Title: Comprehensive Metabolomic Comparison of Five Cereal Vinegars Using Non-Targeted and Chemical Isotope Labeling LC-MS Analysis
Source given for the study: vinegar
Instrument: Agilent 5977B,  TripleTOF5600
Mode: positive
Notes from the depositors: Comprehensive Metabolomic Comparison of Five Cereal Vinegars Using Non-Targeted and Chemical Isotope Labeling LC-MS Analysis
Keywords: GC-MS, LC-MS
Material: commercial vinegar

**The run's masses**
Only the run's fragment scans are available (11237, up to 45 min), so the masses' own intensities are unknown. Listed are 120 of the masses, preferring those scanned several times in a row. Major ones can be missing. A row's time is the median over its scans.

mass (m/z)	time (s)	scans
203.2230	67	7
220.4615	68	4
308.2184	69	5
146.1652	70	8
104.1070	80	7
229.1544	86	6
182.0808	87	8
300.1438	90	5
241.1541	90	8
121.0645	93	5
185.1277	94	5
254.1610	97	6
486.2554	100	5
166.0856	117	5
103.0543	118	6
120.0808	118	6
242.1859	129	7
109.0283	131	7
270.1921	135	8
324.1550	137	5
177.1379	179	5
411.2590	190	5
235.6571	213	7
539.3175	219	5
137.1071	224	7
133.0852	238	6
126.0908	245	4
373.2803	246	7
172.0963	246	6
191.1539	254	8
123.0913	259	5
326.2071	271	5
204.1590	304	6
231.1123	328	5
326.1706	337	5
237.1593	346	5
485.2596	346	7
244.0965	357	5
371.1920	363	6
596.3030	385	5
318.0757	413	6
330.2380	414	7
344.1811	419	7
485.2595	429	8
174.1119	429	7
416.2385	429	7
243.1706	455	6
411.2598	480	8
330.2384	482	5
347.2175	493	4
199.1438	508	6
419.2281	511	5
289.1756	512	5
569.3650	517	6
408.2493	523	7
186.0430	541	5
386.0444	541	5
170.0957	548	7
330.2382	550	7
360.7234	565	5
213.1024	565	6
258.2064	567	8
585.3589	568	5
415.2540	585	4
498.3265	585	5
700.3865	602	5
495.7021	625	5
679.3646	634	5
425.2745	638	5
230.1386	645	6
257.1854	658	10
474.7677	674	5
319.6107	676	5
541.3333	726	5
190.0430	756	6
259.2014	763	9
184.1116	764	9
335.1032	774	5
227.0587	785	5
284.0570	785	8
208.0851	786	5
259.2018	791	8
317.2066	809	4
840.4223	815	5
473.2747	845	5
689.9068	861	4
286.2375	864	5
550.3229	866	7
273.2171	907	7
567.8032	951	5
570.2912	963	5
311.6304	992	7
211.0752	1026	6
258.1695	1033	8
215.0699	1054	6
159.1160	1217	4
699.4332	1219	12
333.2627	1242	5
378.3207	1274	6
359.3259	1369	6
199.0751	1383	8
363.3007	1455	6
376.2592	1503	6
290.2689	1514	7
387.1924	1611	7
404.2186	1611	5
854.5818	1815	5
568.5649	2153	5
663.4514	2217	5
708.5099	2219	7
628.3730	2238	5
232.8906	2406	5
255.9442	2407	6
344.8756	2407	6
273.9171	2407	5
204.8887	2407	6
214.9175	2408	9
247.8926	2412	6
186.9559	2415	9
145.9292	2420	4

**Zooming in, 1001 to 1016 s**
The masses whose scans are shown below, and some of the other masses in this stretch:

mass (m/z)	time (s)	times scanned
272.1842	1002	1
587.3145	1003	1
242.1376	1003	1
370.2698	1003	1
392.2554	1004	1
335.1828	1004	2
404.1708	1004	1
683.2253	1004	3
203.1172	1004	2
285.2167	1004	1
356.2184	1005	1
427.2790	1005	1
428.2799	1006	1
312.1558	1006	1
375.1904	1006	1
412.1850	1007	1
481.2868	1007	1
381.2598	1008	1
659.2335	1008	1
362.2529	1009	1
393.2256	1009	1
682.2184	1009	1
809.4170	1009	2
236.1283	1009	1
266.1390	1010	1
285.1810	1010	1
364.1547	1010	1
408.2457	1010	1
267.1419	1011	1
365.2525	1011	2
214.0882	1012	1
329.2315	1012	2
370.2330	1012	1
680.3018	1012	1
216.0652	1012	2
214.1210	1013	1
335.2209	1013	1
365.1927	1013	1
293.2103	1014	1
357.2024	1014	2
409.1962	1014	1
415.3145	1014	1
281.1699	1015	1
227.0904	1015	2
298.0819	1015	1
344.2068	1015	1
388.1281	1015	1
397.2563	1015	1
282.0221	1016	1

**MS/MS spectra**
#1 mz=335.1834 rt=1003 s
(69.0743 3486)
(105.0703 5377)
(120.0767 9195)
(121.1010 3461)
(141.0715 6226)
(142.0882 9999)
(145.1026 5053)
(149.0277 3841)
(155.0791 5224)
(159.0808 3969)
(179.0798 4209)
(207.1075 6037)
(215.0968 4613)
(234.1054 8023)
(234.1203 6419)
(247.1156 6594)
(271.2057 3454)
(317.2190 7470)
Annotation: Small ions: 121.1010 C9H13+, 105.0703 C8H9+. Formula: undetermined. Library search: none.

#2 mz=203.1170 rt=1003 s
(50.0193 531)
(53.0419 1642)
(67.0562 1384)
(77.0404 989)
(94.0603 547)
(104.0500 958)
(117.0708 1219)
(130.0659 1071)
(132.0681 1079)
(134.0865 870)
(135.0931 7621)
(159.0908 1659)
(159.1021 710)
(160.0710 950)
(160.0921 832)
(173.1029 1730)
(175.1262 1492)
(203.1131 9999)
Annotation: Small ions: 130.0659 C9H8N+, 117.0708 C9H9+, 104.0500 C7H6N+. Formula: undetermined. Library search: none.

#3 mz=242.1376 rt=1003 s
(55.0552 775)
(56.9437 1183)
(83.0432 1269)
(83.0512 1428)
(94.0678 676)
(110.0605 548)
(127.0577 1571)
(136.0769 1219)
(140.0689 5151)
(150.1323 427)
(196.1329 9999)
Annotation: C12H20NO4+; most likely C12H19NO4 as [M+H]+. No structure assigned. Class: Carboxylic acids and derivatives.
Annotated peaks: 196.1329 C11H18NO2+ loss of CH2O2; 136.0769 C8H10NO+; 110.0605 C6H8NO+; 55.0552 C4H7+

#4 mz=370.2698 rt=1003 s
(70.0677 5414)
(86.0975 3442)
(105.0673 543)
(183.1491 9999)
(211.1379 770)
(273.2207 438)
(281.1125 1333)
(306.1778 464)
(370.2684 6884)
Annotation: C19H36N3O4+; most likely C19H35N3O4 as [M+H]+. No structure assigned. A better scan would help confirm this.
Annotated peaks: 370.2684 precursor; 183.1491 C10H19N2O+; 86.0975 C5H12N+

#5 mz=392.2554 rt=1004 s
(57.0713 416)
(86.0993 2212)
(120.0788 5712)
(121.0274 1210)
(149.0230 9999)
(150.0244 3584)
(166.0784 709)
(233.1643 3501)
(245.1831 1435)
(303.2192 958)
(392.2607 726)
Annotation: C21H34N3O4+; most likely C21H33N3O4 as [M+H]+. No structure assigned. A better scan would help confirm this.
Annotated peaks: 233.1643 C14H21N2O+; 149.0230 C8H5O3+; 121.0274 C5H3N3O+•
Ranked candidates for C21H33N3O4 [M+H]+: Phe-Leu-Ile, CCC(C)C(NC(=O)C(CC(C)C)NC(=O)C(N)Cc1ccccc1)C(=O)O 4%; Phe-Ile-Leu, CCC(C)C(NC(=O)C(N)Cc1ccccc1)C(=O)NC(CC(C)C)C(=O)O 3%; Ile-Phe-Ile, CCC(C)C(N)C(=O)NC(Cc1ccccc1)C(=O)NC(C(=O)O)C(C)CC 3%; Leu-Phe-Leu, CC(C)CC(N)C(=O)NC(Cc1ccccc1)C(=O)NC(CC(C)C)C(=O)O 3%; something else 87%

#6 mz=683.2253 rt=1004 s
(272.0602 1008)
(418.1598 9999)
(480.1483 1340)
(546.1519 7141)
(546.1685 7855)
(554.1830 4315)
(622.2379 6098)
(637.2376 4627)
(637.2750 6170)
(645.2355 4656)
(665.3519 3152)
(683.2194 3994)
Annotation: Precursor loses C5H7NO3 to 554.1830, C8H13NO5 to 480.1483. Formula: undetermined. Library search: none.

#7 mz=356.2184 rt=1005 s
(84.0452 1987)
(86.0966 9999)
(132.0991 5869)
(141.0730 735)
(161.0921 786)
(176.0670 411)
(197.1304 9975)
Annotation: Small ions: 161.0921 C6H13N2O3+, 86.0966 C5H12N+, 84.0452 C4H6NO+. Commonly read as 86.0966 (leucine or isoleucine immonium), 84.0452 (glutamate or glutamine fragment), though other structures fit. Formula: undetermined. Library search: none.

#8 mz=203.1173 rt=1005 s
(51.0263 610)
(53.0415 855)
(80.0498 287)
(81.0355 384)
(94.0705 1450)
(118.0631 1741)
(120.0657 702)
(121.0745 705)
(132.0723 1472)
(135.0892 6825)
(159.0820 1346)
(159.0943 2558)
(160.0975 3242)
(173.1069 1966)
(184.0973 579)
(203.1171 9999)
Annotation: Composition C12H15N2O+; not identified further. A better scan would help confirm this. Some main peaks are unassigned, so the spectrum may be mixed.

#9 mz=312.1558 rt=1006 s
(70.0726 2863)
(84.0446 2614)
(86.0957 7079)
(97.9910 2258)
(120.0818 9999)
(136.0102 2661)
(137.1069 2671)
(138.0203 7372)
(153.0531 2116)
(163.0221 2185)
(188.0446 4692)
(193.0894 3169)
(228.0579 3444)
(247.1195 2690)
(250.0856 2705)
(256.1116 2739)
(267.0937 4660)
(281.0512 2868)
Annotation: Small ions: 137.1069 C8H13N2+, 120.0818 C8H10N+, 86.0957 C5H12N+, 84.0446 C4H6NO+. Commonly read as 120.0818 (phenylalanine immonium), 86.0957 (leucine or isoleucine immonium), 84.0446 (glutamate or glutamine fragment), though other structures fit. Formula: undetermined. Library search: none.

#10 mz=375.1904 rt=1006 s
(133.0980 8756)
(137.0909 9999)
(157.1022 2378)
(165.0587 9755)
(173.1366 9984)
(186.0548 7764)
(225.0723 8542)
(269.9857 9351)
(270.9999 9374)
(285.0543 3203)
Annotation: Tentative composition C20H27N2O5+.

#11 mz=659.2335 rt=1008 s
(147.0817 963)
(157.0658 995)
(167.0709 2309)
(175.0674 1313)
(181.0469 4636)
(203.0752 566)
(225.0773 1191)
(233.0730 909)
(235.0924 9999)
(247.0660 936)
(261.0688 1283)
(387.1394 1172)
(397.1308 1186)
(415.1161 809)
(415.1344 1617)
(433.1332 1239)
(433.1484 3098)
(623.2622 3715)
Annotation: Tentative composition C33H39O14+. A better scan would help confirm this. Some main peaks are unassigned, so the spectrum may be mixed.

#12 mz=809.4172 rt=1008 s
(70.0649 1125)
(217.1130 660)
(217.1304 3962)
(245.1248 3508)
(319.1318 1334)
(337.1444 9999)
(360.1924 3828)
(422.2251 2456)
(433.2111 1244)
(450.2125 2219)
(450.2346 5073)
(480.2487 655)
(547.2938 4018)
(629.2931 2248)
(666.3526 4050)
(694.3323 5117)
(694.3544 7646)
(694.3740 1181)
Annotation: Small ions: 70.0649 C4H8N+. Formula: undetermined. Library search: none.

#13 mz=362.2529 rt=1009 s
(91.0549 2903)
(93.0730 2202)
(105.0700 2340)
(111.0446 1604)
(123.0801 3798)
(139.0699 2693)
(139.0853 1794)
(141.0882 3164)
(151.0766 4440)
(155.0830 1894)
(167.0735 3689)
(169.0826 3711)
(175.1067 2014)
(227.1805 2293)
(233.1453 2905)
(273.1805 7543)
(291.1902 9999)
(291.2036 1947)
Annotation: Tentative composition C18H36NO6+. A better scan would help confirm this. Some main peaks are unassigned, so the spectrum may be mixed.

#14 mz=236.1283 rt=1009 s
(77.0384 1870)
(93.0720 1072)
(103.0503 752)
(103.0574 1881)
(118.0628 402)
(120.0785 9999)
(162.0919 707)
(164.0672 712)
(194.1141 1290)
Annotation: Composition C13H18NO3+; not identified further. Class: Carboxylic acids and derivatives.
Annotated peaks: 162.0919 C10H12NO+ loss of C3H6O2; 77.0384 C6H5+

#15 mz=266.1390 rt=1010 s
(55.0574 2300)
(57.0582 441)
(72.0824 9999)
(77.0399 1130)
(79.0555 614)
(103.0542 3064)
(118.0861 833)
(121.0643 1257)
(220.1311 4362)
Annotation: Small ions: 118.0861 C5H12NO2+, 103.0542 C8H7+, 79.0555 C6H7+. Formula: undetermined. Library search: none.

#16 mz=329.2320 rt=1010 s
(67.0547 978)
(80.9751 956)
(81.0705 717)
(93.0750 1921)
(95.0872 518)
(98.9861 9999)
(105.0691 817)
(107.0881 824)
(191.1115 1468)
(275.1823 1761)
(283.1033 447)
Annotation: Small ions: 81.0705 C6H9+, 67.0547 C5H7+. Formula: undetermined. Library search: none.

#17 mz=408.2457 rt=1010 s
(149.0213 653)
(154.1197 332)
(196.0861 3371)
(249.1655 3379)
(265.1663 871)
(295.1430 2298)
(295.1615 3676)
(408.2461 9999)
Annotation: C19H35N3NaO5+; most likely C19H35N3O5 as [M+Na]+. No structure assigned. A better scan would help confirm this.
Annotated peaks: 408.2461 precursor; 295.1615 C13H24N2NaO4+; 154.1197 C7H17NNaO+; 149.0213 C6H6NaO3+

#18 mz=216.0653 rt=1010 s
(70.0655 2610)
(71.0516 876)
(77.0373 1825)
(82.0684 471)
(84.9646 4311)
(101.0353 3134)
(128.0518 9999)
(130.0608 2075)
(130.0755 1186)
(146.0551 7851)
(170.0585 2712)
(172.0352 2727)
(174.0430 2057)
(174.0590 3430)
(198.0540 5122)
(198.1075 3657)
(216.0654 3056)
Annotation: Tentative composition C12H10NO3+. Some main peaks are unassigned, so the spectrum may be mixed.

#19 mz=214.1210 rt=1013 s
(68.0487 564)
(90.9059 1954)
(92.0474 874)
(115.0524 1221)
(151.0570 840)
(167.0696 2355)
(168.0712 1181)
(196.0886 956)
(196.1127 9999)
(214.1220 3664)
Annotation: C14H16NO+; most likely C14H15NO as [M+H]+. No structure assigned. A better scan would help confirm this.
Annotated peaks: 214.1220 precursor; 196.1127 C14H14N+ loss of H2O; 68.0487 C4H6N+

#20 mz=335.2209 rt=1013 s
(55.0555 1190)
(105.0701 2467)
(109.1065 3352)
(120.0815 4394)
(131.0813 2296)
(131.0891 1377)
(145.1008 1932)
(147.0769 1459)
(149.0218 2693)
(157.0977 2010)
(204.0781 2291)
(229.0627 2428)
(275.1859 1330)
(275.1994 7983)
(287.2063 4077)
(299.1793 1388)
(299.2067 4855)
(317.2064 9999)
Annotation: Precursor loses C2H4O2 to 275.1994. Small ions: 145.1008 C11H13+, 131.0813 C5H11N2O2+, 120.0815 C8H10N+, 105.0701 C8H9+. Commonly read as 120.0815 (phenylalanine immonium), though other structures fit. Formula: undetermined. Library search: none.

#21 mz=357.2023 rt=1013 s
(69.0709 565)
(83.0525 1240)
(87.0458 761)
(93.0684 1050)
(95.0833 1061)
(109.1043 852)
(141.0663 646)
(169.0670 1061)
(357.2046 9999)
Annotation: Tentative composition C20H30NaO4+.

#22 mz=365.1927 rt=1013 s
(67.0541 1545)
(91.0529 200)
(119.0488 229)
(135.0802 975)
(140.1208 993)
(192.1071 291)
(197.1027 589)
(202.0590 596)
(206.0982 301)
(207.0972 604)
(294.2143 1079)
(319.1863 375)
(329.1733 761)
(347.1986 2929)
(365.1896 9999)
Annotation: Precursor loses 2 H2O to 329.1733. Small ions: 67.0541 C5H7+. Formula: undetermined. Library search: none.

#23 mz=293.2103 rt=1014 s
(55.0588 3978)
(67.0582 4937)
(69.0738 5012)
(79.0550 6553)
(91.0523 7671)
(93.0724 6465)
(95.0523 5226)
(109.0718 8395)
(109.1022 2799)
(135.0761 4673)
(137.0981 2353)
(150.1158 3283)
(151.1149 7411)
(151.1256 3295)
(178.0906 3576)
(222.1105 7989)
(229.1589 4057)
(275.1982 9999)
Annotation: Small ions: 109.1022 C8H13+, 79.0550 C6H7+. Formula: undetermined. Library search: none.

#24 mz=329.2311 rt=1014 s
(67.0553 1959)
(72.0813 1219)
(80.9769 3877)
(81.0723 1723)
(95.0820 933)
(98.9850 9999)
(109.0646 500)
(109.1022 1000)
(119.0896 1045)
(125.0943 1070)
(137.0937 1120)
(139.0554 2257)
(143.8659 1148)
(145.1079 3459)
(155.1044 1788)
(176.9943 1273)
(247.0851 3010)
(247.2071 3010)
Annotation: Tentative composition C18H33O5+. This spectrum alone may not be enough to confirm it. Some main peaks are unassigned, so the spectrum may be mixed.

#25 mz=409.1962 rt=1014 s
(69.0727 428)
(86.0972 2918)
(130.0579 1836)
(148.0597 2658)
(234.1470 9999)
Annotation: Small ions: 86.0972 C5H12N+. Commonly read as 86.0972 (leucine or isoleucine immonium), though other structures fit. Formula: undetermined. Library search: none.

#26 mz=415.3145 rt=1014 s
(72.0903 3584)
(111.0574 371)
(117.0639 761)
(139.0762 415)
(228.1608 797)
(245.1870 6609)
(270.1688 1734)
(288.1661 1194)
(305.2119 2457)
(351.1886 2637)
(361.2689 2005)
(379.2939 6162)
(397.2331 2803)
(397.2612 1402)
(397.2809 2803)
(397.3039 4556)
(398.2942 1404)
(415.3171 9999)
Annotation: Precursor loses H2O to 397.3039, 2 H2O to 379.2939. Formula: undetermined. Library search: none.

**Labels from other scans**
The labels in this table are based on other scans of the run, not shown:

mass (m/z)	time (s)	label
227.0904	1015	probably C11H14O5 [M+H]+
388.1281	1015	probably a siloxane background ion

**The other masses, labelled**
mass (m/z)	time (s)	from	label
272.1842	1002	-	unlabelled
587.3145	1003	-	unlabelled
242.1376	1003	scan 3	probably C12H19NO4 [M+H]+
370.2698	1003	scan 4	probably C19H35N3O4 [M+H]+
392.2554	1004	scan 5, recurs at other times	probably C21H33N3O4 [M+H]+ (perhaps background, or a peak's tail)
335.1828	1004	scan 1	unlabelled
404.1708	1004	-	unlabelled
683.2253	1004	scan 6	unlabelled
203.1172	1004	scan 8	probably C12H15N2O+ (the spectrum may be mixed)
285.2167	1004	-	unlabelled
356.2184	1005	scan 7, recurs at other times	unlabelled (perhaps background, or a peak's tail)
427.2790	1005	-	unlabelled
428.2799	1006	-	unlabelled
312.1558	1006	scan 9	unlabelled
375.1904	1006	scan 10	tentatively C20H27N2O5+
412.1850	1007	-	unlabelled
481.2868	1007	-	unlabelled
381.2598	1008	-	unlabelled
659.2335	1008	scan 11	tentatively C33H39O14+ (the spectrum may be mixed)
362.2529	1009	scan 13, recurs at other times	tentatively C18H36NO6+ (the spectrum may be mixed) (perhaps background, or a peak's tail)
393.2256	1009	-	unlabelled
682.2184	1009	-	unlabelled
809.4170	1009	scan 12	unlabelled
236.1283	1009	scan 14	C13H18NO3+
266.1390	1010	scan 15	unlabelled
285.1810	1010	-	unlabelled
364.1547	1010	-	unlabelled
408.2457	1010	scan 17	probably C19H35N3O5 [M+Na]+
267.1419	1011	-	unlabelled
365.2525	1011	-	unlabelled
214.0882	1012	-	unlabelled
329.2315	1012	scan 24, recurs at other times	tentatively C18H33O5+ (the spectrum may be mixed) (perhaps background, or a peak's tail)
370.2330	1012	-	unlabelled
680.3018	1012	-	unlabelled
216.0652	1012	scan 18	tentatively C12H10NO3+ (the spectrum may be mixed)
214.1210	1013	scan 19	probably C14H15NO [M+H]+
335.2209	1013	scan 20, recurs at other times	unlabelled (perhaps background, or a peak's tail)
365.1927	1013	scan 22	unlabelled
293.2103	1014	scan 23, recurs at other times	unlabelled (perhaps background, or a peak's tail)
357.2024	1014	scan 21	tentatively C20H30NaO4+
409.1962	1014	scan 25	unlabelled
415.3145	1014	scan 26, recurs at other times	unlabelled (perhaps background, or a peak's tail)
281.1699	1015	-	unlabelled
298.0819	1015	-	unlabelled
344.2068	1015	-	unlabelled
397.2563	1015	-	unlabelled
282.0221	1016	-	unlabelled